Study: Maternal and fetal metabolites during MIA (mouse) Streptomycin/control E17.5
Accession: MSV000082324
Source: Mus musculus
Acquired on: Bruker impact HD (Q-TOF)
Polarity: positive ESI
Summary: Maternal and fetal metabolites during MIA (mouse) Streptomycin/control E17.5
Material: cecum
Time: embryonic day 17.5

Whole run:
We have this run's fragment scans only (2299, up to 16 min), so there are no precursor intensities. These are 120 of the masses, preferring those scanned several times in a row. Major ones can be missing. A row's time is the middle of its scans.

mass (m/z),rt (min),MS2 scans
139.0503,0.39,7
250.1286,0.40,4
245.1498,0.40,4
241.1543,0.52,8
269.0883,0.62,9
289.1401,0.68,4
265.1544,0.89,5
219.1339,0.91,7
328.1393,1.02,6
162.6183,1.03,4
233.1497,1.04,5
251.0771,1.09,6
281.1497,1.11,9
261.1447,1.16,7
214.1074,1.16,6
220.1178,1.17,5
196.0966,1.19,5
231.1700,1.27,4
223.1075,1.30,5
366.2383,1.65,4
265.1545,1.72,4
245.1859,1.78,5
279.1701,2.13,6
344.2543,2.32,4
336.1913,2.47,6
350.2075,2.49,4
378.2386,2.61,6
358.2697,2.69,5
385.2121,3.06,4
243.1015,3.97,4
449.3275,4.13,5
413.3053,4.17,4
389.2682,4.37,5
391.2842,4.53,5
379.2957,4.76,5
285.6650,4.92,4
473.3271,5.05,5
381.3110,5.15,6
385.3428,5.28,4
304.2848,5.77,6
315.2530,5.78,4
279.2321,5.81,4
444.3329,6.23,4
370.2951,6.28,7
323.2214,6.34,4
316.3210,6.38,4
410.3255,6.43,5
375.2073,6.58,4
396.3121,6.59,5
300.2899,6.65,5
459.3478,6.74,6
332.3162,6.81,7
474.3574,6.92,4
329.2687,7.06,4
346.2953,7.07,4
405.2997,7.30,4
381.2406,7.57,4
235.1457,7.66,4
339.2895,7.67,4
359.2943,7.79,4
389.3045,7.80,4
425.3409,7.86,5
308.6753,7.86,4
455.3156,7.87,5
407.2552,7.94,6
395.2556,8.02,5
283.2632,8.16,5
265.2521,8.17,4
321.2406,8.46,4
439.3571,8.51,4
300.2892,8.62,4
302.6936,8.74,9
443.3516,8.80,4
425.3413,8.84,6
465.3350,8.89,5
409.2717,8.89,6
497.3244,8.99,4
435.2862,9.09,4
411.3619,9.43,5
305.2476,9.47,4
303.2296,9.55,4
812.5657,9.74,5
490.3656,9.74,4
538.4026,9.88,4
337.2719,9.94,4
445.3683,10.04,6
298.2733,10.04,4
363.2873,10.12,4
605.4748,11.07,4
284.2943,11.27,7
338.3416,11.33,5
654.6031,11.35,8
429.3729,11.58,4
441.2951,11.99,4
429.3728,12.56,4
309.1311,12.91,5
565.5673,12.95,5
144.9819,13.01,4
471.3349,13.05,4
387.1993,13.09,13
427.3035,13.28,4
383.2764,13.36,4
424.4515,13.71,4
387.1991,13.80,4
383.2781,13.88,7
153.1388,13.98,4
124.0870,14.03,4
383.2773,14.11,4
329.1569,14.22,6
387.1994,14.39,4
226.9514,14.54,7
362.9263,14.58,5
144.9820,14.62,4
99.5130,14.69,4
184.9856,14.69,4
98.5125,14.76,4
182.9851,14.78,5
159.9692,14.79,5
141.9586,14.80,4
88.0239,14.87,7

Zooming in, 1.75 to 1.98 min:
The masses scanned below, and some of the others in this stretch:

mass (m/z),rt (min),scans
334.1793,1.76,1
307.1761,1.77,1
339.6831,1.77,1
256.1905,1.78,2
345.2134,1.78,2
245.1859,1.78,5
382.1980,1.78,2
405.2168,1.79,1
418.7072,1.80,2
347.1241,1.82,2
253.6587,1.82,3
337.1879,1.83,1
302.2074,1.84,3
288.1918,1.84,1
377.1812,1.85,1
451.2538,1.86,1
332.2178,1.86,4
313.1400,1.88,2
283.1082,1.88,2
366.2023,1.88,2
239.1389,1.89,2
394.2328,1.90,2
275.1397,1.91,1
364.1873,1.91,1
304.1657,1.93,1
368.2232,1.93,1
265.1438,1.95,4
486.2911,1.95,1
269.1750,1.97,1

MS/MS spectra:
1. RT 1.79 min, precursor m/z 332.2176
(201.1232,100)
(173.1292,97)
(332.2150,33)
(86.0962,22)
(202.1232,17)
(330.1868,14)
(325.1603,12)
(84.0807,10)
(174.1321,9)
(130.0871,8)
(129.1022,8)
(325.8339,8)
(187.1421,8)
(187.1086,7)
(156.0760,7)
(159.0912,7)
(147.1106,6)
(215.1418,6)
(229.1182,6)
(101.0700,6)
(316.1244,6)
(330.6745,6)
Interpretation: Ion C15H30N3O5+, likely [M+H]+ of C15H29N3O5; structure open. Estimated probability 0.91.
Peak assignments: m/z 84.0807 C5H10N+; m/z 86.0962 C5H12N+; m/z 101.0700 C4H9N2O+; m/z 129.1022 C6H13N2O+; m/z 130.0871 C6H12NO2+; m/z 156.0760 C6H10N3O2+; m/z 159.0912 C10H11N2+; m/z 173.1292 C8H17N2O2+; m/z 187.1086 C8H15N2O3+; m/z 201.1232 C9H17N2O3+; m/z 202.1232 C13H16NO+; m/z 229.1182 C10H17N2O4+; m/z 332.2150 precursor
Structure candidates for C15H29N3O5 [M+H]+, most likely first: Ser-Leu-Leu, CC(C)CC(NC(=O)C(CC(C)C)NC(=O)C(N)CO)C(=O)O, p=0.23; Ser-Leu-Ile, CCC(C)C(NC(=O)C(CC(C)C)NC(=O)C(N)CO)C(=O)O, p=0.09; Ser-Ile-Leu, CCC(C)C(NC(=O)C(N)CO)C(=O)NC(CC(C)C)C(=O)O, p=0.07; Ser-Ile-Ile, CCC(C)C(NC(=O)C(NC(=O)C(N)CO)C(C)CC)C(=O)O, p=0.05; not listed, p=0.56

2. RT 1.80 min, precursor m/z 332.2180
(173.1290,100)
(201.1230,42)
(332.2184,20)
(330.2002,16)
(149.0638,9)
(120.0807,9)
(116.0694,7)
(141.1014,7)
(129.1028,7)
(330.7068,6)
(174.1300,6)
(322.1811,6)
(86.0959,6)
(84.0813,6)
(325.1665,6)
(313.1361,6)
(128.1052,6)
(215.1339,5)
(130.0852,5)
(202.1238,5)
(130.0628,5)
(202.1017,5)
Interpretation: Ion C15H30N3O5+, likely [M+H]+ of C15H29N3O5; structure open. Estimated probability 0.78.
Peak assignments: m/z 84.0813 C5H10N+; m/z 86.0959 C5H12N+; m/z 116.0694 C5H10NO2+; m/z 120.0807 C8H10N+; m/z 129.1028 C6H13N2O+; m/z 130.0852 C6H12NO2+; m/z 141.1014 C7H13N2O+; m/z 173.1290 C8H17N2O2+; m/z 201.1230 C9H17N2O3+; m/z 332.2184 precursor
Structure candidates for C15H29N3O5 [M+H]+, most likely first: Ser-Leu-Leu, CC(C)CC(NC(=O)C(CC(C)C)NC(=O)C(N)CO)C(=O)O, p=0.14; Thr-Val-Leu, CC(C)CC(NC(=O)C(NC(=O)C(N)C(C)O)C(C)C)C(=O)O, p=0.10; Ser-Ile-Ile, CCC(C)C(NC(=O)C(NC(=O)C(N)CO)C(C)CC)C(=O)O, p=0.10; Ser-Ile-Leu, CCC(C)C(NC(=O)C(N)CO)C(=O)NC(CC(C)C)C(=O)O, p=0.09; Ser-Leu-Ile, CCC(C)C(NC(=O)C(CC(C)C)NC(=O)C(N)CO)C(=O)O, p=0.06; not listed, p=0.51

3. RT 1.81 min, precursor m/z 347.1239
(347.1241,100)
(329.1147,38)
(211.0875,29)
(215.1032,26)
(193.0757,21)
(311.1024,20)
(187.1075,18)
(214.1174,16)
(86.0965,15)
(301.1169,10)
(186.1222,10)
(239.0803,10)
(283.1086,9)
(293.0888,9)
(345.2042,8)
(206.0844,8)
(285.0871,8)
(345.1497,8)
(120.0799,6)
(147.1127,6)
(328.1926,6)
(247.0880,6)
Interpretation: Ion C17H19N2O6+, likely [M+H]+ of C17H18N2O6; structure open. Estimated probability 0.87.
Peak assignments: m/z 86.0965 C5H12N+; m/z 120.0799 C8H10N+; m/z 193.0757 C13H9N2+; m/z 211.0875 C13H11N2O+; m/z 215.1032 C9H15N2O4+; m/z 239.0803 C14H11N2O2+; m/z 247.0880 C16H11N2O+; m/z 283.1086 C16H15N2O3+ loss of CH2O2 + H2O; m/z 285.0871 C15H13N2O4+ loss of C2H6O2; m/z 301.1169 C16H17N2O4+ loss of CH2O2; m/z 311.1024 C17H15N2O4+ loss of 2 H2O; m/z 329.1147 C17H17N2O5+ loss of H2O; m/z 347.1241 precursor
Structure candidates for C17H18N2O6 [M+H]+, most likely first: Nifedipine, COC(=O)C1=C(C)NC(C)=C(C(=O)OC)C1c1ccccc1[N+](=O)[O-], p=0.39; not listed, p=0.61

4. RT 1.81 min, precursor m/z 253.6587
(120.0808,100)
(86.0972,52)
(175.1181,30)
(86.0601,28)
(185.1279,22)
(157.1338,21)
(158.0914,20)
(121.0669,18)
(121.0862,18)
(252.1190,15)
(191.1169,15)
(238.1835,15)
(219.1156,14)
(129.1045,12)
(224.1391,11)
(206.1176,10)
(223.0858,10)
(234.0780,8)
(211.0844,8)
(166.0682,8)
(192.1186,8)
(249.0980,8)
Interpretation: Not annotated.

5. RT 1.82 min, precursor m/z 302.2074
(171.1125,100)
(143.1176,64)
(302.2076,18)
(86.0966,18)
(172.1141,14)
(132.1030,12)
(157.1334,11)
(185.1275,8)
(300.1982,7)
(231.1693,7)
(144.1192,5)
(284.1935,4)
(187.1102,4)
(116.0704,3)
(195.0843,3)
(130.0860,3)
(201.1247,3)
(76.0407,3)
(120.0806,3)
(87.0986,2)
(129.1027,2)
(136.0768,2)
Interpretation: Ion C14H28N3O4+, likely [M+H]+ of C14H27N3O4; structure open. Estimated probability 0.96.
Peak assignments: m/z 86.0966 C5H12N+; m/z 132.1030 C6H14NO2+; m/z 143.1176 C7H15N2O+; m/z 157.1334 C8H17N2O+; m/z 171.1125 C8H15N2O2+; m/z 185.1275 C9H17N2O2+; m/z 231.1693 C11H23N2O3+ loss of C3H5NO; m/z 302.2076 precursor
Structure candidates for C14H27N3O4 [M+H]+, most likely first: Gly-Leu-Ile, CCC(C)C(NC(=O)C(CC(C)C)NC(=O)CN)C(=O)O, p=0.07; Gly-Leu-Leu, CC(C)CC(NC(=O)C(CC(C)C)NC(=O)CN)C(=O)O, p=0.05; CC(C)CC(N)C(=O)NCC(=O)NC(CC(C)C)C(=O)O, p=0.04; Gly-Ile-Leu, CCC(C)C(NC(=O)CN)C(=O)NC(CC(C)C)C(=O)O, p=0.04; Gly-Ile-Ile, CCC(C)C(NC(=O)C(NC(=O)CN)C(C)CC)C(=O)O, p=0.04; not listed, p=0.76

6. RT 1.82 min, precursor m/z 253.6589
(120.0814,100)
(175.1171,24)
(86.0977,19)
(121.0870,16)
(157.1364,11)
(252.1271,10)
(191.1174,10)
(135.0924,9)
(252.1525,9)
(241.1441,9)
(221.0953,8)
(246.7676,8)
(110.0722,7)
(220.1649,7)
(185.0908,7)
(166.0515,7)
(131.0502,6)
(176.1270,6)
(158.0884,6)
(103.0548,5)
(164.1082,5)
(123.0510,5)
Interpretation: No confident match or formula.

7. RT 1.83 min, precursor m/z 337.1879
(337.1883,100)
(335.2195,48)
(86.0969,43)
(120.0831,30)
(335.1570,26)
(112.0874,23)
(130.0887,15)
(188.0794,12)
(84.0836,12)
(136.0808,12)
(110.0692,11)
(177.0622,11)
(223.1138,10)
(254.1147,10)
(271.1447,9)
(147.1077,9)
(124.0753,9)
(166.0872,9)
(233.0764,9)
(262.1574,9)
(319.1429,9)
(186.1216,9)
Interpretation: Losses from the precursor: C2H5NO2 to 262.1574. Low-mass fragments fit 86.0969 C5H12N+.

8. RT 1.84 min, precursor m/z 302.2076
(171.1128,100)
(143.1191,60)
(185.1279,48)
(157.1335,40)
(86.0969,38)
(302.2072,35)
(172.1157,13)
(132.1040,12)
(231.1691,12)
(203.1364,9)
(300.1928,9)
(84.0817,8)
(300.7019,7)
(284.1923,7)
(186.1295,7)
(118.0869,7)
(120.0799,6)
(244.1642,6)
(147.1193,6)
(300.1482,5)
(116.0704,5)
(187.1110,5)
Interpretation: Ion C14H28N3O4+, likely [M+H]+ of C14H27N3O4; structure open. Estimated probability 0.96.
Peak assignments: m/z 84.0817 C5H10N+; m/z 86.0969 C5H12N+; m/z 116.0704 C5H10NO2+; m/z 118.0869 C5H12NO2+; m/z 120.0799 C8H10N+; m/z 143.1191 C7H15N2O+; m/z 157.1335 C8H17N2O+; m/z 171.1128 C8H15N2O2+; m/z 185.1279 C9H17N2O2+; m/z 187.1110 C13H15O+; m/z 231.1691 C11H23N2O3+ loss of C3H5NO; m/z 244.1642 C11H22N3O3+ loss of C3H6O; m/z 302.2072 precursor
Structure candidates for C14H27N3O4 [M+H]+, most likely first: Ala-Leu-Val, CC(C)CC(NC(=O)C(C)N)C(=O)NC(C(=O)O)C(C)C, p=0.17; Ala-Ile-Val, CCC(C)C(NC(=O)C(C)N)C(=O)NC(C(=O)O)C(C)C, p=0.09; Ala-Val-Leu, CC(C)CC(NC(=O)C(NC(=O)C(C)N)C(C)C)C(=O)O, p=0.03; not listed, p=0.71

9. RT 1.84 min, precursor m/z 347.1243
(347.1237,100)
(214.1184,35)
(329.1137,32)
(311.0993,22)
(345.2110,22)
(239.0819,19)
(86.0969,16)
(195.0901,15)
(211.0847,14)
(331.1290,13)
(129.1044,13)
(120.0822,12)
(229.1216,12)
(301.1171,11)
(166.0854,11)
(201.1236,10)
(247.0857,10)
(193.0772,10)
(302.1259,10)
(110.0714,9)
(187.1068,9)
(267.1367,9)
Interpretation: Ion formula probably C17H19N2O6+. Estimated probability 0.69.
Peak assignments: m/z 86.0969 C5H12N+; m/z 166.0854 C9H12NO2+; m/z 193.0772 C13H9N2+; m/z 229.1216 C15H17O2+; m/z 239.0819 C14H11N2O2+; m/z 247.0857 C16H11N2O+; m/z 301.1171 C16H17N2O4+ loss of CH2O2; m/z 329.1137 C17H17N2O5+ loss of H2O; m/z 347.1237 precursor
Structure candidates for C17H18N2O6 [M+H]+, most likely first: Nifedipine, COC(=O)C1=C(C)NC(C)=C(C(=O)OC)C1c1ccccc1[N+](=O)[O-], p=0.25; not listed, p=0.75

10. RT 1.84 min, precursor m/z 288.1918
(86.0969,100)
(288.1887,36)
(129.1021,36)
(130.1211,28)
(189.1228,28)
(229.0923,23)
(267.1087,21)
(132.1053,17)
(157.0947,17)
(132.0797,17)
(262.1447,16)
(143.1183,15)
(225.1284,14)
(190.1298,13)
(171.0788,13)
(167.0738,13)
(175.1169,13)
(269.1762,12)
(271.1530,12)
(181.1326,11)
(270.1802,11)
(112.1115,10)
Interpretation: Ion C13H26N3O4+, likely [M+H]+ of C13H25N3O4; structure open. Estimated probability 0.83.
Peak assignments: m/z 86.0969 C5H12N+; m/z 112.1115 C7H14N+; m/z 129.1021 C6H13N2O+; m/z 132.0797 C9H10N+; m/z 143.1183 C7H15N2O+; m/z 181.1326 C10H17N2O+; m/z 189.1228 C8H17N2O3+ loss of C5H9NO; m/z 270.1802 C13H24N3O3+ loss of H2O; m/z 288.1887 precursor
Structure candidates for C13H25N3O4 [M+H]+, most likely first: Val-Gly-Leu, CC(C)CC(NC(=O)CNC(=O)C(N)C(C)C)C(=O)O, p=0.05; Val-Gly-Ile, CCC(C)C(NC(=O)CNC(=O)C(N)C(C)C)C(=O)O, p=0.05; Gly-Val-Ile, CCC(C)C(NC(=O)C(NC(=O)CN)C(C)C)C(=O)O, p=0.04; not listed, p=0.86

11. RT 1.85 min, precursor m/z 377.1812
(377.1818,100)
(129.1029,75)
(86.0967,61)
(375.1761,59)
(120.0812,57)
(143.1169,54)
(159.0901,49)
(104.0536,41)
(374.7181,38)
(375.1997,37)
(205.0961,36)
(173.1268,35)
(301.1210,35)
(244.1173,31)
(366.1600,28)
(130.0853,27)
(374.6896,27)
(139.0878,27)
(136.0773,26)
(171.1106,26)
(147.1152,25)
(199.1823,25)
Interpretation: Low-mass fragments fit 139.0878 C7H11N2O+, 120.0812 C8H10N+, 86.0967 C5H12N+.

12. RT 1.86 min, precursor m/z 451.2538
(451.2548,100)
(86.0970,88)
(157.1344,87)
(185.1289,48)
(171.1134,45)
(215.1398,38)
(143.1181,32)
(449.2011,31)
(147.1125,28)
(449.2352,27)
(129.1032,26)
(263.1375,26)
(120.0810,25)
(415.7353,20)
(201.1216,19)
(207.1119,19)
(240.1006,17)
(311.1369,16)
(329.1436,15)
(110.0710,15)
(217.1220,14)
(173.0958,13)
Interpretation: Low-mass fragments fit 157.1344 C8H17N2O+, 129.1032 C6H13N2O+, 120.0810 C8H10N+, 86.0970 C5H12N+.

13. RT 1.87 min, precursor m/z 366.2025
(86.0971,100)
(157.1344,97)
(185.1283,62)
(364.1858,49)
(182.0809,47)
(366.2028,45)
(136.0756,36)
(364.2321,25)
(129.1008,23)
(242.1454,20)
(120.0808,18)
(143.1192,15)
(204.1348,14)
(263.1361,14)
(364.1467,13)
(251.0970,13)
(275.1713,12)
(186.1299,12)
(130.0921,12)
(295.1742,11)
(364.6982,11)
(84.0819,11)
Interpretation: Ion formula probably C18H28N3O5+. Estimated probability 0.89.
Peak assignments: m/z 84.0819 C5H10N+; m/z 86.0971 C5H12N+; m/z 120.0808 C8H10N+; m/z 136.0756 C8H10NO+; m/z 143.1192 C7H15N2O+; m/z 157.1344 C8H17N2O+; m/z 182.0809 C9H12NO3+; m/z 185.1283 C9H17N2O2+; m/z 204.1348 C8H18N3O3+; m/z 366.2028 precursor
Structure candidates for C18H27N3O5 [M+H]+, most likely first: Leu-Ala-Tyr, CC(C)CC(N)C(=O)NC(C)C(=O)NC(Cc1ccc(O)cc1)C(=O)O, p=0.14; Ile-Ala-Tyr, CCC(C)C(N)C(=O)NC(C)C(=O)NC(Cc1ccc(O)cc1)C(=O)O, p=0.09; Ala-Leu-Tyr, CC(C)CC(NC(=O)C(C)N)C(=O)NC(Cc1ccc(O)cc1)C(=O)O, p=0.08; Ala-Ile-Tyr, CCC(C)C(NC(=O)C(C)N)C(=O)NC(Cc1ccc(O)cc1)C(=O)O, p=0.04; not listed, p=0.65

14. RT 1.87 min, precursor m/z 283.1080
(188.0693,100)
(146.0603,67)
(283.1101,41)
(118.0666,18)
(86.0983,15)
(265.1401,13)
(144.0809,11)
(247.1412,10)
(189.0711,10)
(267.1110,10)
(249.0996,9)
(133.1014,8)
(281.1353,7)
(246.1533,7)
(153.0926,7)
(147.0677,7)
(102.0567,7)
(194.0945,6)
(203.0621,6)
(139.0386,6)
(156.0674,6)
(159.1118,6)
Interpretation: The ion is C16H15N2O3+. Estimated probability 0.97.
Peak assignments: m/z 139.0386 C7H7O3+; m/z 144.0809 C10H10N+; m/z 146.0603 C9H8NO+; m/z 188.0693 C11H10NO2+ loss of C5H5NO; m/z 283.1101 precursor

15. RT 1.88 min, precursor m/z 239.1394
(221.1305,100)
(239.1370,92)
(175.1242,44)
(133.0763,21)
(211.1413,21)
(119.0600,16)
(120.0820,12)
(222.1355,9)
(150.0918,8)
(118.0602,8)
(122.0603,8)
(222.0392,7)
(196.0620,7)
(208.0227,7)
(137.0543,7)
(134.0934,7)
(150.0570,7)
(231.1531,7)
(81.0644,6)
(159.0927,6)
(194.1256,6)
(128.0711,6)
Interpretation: Ion formula probably C12H19N2O3+.

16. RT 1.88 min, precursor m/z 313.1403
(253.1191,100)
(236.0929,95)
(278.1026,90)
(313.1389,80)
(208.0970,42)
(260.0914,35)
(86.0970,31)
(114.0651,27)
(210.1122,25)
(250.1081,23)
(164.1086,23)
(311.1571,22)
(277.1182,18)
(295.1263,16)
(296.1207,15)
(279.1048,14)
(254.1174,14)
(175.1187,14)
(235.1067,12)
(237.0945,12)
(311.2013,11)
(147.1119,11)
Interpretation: Ion formula probably C14H21N2O6+. Estimated probability 0.76.
Peak assignments: m/z 86.0970 C5H12N+; m/z 147.1119 C6H15N2O2+; m/z 208.0970 C11H14NO3+; m/z 210.1122 C11H16NO3+; m/z 235.1067 C12H15N2O3+ loss of C2H6O3; m/z 236.0929 C12H14NO4+ loss of C2H7NO2; m/z 250.1081 C13H16NO4+ loss of CH5NO2; m/z 253.1191 C12H17N2O4+ loss of C2H4O2; m/z 260.0914 C14H14NO4+ loss of 2 H2O + NH3; m/z 277.1182 C14H17N2O4+ loss of 2 H2O; m/z 278.1026 C14H16NO5+ loss of H2O + NH3; m/z 313.1389 precursor

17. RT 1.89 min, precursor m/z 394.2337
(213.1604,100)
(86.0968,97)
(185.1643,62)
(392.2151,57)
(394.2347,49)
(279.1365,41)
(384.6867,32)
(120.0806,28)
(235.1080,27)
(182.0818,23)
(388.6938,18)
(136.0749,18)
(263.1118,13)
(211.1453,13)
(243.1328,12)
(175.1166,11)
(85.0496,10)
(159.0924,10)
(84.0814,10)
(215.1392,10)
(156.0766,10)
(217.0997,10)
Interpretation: Ion formula probably C20H32N3O5+. This spectrum alone may not be enough to confirm it. Estimated probability 0.63.
Peak assignments: m/z 84.0814 C5H10N+; m/z 86.0968 C5H12N+; m/z 120.0806 C8H10N+; m/z 136.0749 C8H10NO+; m/z 156.0766 C6H10N3O2+; m/z 159.0924 C10H11N2+; m/z 182.0818 C9H12NO3+; m/z 185.1643 C10H21N2O+; m/z 211.1453 C11H19N2O2+; m/z 213.1604 C11H21N2O2+; m/z 215.1392 C10H19N2O3+; m/z 217.0997 C17H13+; m/z 235.1080 C12H15N2O3+; m/z 243.1328 C11H19N2O4+; m/z 394.2347 precursor

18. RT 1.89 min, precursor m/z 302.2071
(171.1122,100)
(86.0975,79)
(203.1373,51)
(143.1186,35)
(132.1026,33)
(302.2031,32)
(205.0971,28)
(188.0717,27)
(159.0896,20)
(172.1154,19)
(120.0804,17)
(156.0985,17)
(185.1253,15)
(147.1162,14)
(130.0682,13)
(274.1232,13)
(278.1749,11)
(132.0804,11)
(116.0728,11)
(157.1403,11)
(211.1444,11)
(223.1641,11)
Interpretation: Ion C14H28N3O4+, likely [M+H]+ of C14H27N3O4; structure open. A better scan would help confirm this. Estimated probability 0.92.
Peak assignments: m/z 86.0975 C5H12N+; m/z 120.0804 C8H10N+; m/z 132.0804 C9H10N+; m/z 132.1026 C6H14NO2+; m/z 143.1186 C7H15N2O+; m/z 147.1162 C11H15+; m/z 171.1122 C8H15N2O2+; m/z 211.1444 C11H19N2O2+ loss of C3H9NO2; m/z 223.1641 C9H23N2O4+ loss of C5H5N
Structure candidates for C14H27N3O4 [M+H]+, most likely first: Ala-Leu-Val, CC(C)CC(NC(=O)C(C)N)C(=O)NC(C(=O)O)C(C)C, p=0.16; Ala-Ile-Val, CCC(C)C(NC(=O)C(C)N)C(=O)NC(C(=O)O)C(C)C, p=0.08; Ala-Val-Leu, CC(C)CC(NC(=O)C(NC(=O)C(C)N)C(C)C)C(=O)O, p=0.03; not listed, p=0.73

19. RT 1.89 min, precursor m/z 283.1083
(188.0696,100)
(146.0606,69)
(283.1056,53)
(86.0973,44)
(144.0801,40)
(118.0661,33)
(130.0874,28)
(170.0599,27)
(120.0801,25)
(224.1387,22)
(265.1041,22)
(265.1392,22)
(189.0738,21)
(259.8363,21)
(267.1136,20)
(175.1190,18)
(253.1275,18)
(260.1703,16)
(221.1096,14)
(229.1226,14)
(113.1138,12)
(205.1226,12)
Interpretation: Ion C16H15N2O3+, likely [M+H]+ of C16H14N2O3; structure open.

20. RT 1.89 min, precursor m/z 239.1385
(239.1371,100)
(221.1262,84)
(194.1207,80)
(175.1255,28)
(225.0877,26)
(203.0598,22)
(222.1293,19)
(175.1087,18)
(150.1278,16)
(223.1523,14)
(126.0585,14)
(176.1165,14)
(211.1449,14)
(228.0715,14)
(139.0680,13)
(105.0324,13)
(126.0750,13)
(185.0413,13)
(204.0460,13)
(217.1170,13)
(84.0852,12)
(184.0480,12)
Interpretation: The ion is C12H19N2O3+. A better scan would help confirm this. Much of the strong signal is not assigned to this ion.

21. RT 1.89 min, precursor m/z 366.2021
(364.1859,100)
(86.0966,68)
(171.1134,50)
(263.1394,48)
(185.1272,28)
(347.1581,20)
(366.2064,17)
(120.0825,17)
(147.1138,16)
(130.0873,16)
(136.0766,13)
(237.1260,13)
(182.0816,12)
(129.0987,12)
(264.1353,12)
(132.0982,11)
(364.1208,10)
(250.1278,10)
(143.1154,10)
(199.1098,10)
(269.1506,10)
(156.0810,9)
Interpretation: Ion formula probably C18H28N3O5+. Estimated probability 0.63.
Peak assignments: m/z 86.0966 C5H12N+; m/z 130.0873 C6H12NO2+; m/z 136.0766 C8H10NO+; m/z 147.1138 C6H15N2O2+; m/z 156.0810 C11H10N+; m/z 171.1134 C8H15N2O2+; m/z 182.0816 C9H12NO3+; m/z 185.1272 C9H17N2O2+; m/z 263.1394 C14H19N2O3+; m/z 264.1353 C13H18N3O3+; m/z 269.1506 C13H21N2O4+ loss of C5H7NO; m/z 366.2064 precursor
Structure candidates for C18H27N3O5 [M+H]+, most likely first: Leu-Ala-Tyr, CC(C)CC(N)C(=O)NC(C)C(=O)NC(Cc1ccc(O)cc1)C(=O)O, p=0.15; Ile-Ala-Tyr, CCC(C)C(N)C(=O)NC(C)C(=O)NC(Cc1ccc(O)cc1)C(=O)O, p=0.08; Ala-Tyr-Ile, CCC(C)C(NC(=O)C(Cc1ccc(O)cc1)NC(=O)C(C)N)C(=O)O, p=0.06; Leu-Ser-Phe, CC(C)CC(N)C(=O)NC(CO)C(=O)NC(Cc1ccccc1)C(=O)O, p=0.06; not listed, p=0.65

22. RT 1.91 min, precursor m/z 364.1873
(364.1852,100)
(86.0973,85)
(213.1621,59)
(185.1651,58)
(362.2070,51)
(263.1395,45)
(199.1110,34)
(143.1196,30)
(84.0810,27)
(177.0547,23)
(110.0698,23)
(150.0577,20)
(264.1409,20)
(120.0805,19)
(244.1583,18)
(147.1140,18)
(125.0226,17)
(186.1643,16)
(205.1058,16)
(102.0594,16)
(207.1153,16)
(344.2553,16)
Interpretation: Ion formula probably C18H26N3O5+. This ion alone may not settle the call. Estimated probability 0.80.
Peak assignments: m/z 84.0810 C5H10N+; m/z 86.0973 C5H12N+; m/z 120.0805 C8H10N+; m/z 125.0226 C6H5O3+; m/z 147.1140 C6H15N2O2+; m/z 177.0547 C10H9O3+; m/z 185.1651 C10H21N2O+; m/z 199.1110 C14H15O+; m/z 207.1153 C16H15+; m/z 213.1621 C16H21+; m/z 263.1395 C14H19N2O3+; m/z 364.1852 precursor

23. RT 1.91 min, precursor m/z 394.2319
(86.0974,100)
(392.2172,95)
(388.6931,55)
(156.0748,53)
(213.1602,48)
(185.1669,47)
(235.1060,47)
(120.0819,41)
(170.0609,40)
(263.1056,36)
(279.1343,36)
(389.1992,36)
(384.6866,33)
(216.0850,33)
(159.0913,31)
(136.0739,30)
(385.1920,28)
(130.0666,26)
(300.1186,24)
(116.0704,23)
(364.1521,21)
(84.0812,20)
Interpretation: Low-mass fragments fit 120.0819 C8H10N+, 116.0704 C5H10NO2+, 86.0974 C5H12N+, 84.0812 C5H10N+.

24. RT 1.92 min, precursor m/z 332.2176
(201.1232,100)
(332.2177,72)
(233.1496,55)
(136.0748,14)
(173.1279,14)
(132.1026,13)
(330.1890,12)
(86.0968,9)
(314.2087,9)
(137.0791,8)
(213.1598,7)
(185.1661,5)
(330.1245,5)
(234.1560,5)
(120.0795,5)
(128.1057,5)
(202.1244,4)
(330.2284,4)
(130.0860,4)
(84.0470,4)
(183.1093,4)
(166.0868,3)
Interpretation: Ion C15H30N3O5+, likely [M+H]+ of C15H29N3O5; structure open. Estimated probability 0.94.
Peak assignments: m/z 86.0968 C5H12N+; m/z 120.0795 C8H10N+; m/z 130.0860 C6H12NO2+; m/z 132.1026 C6H14NO2+; m/z 136.0748 C8H10NO+; m/z 173.1279 C8H17N2O2+; m/z 185.1661 C10H21N2O+; m/z 201.1232 C9H17N2O3+; m/z 213.1598 C11H21N2O2+; m/z 233.1496 C10H21N2O4+ loss of C5H9NO; m/z 314.2087 C15H28N3O4+ loss of H2O; m/z 332.2177 precursor

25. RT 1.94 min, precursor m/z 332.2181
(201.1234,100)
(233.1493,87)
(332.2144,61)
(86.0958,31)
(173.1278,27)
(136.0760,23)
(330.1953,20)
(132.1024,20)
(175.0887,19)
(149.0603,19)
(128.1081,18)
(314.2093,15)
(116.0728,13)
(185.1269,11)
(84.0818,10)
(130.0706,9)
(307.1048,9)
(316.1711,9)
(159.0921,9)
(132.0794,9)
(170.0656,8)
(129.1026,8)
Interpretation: Low-mass fragments fit 128.1081 C7H14NO+, 86.0958 C5H12N+, 84.0818 C5H10N+. Ranked ion formulas (unconfirmed): C15H30N3O5+ 0.48.

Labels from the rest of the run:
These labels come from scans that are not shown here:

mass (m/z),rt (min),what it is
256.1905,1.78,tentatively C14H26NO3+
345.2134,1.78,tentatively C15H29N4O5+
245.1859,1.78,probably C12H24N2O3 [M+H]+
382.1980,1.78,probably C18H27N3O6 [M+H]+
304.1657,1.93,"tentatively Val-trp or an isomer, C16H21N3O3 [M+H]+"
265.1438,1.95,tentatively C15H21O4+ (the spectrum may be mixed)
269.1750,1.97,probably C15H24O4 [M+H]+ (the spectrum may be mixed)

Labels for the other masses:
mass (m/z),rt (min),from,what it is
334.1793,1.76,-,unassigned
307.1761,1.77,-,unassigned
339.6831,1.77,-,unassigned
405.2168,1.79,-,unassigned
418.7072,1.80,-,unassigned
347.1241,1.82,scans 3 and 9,probably C17H18N2O6 [M+H]+
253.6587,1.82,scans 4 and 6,unassigned
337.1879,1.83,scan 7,unassigned
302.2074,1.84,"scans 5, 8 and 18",probably C14H27N3O4 [M+H]+
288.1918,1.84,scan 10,probably C13H25N3O4 [M+H]+
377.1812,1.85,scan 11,unassigned
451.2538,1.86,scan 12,unassigned
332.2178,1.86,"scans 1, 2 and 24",probably C15H29N3O5 [M+H]+
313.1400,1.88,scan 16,tentatively C14H21N2O6+
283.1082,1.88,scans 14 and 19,probably C16H14N2O3 [M+H]+
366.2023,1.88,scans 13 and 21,tentatively C18H28N3O5+
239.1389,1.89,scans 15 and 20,tentatively C12H19N2O3+
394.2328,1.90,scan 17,tentatively C20H32N3O5+
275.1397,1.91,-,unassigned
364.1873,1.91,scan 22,tentatively C18H26N3O5+
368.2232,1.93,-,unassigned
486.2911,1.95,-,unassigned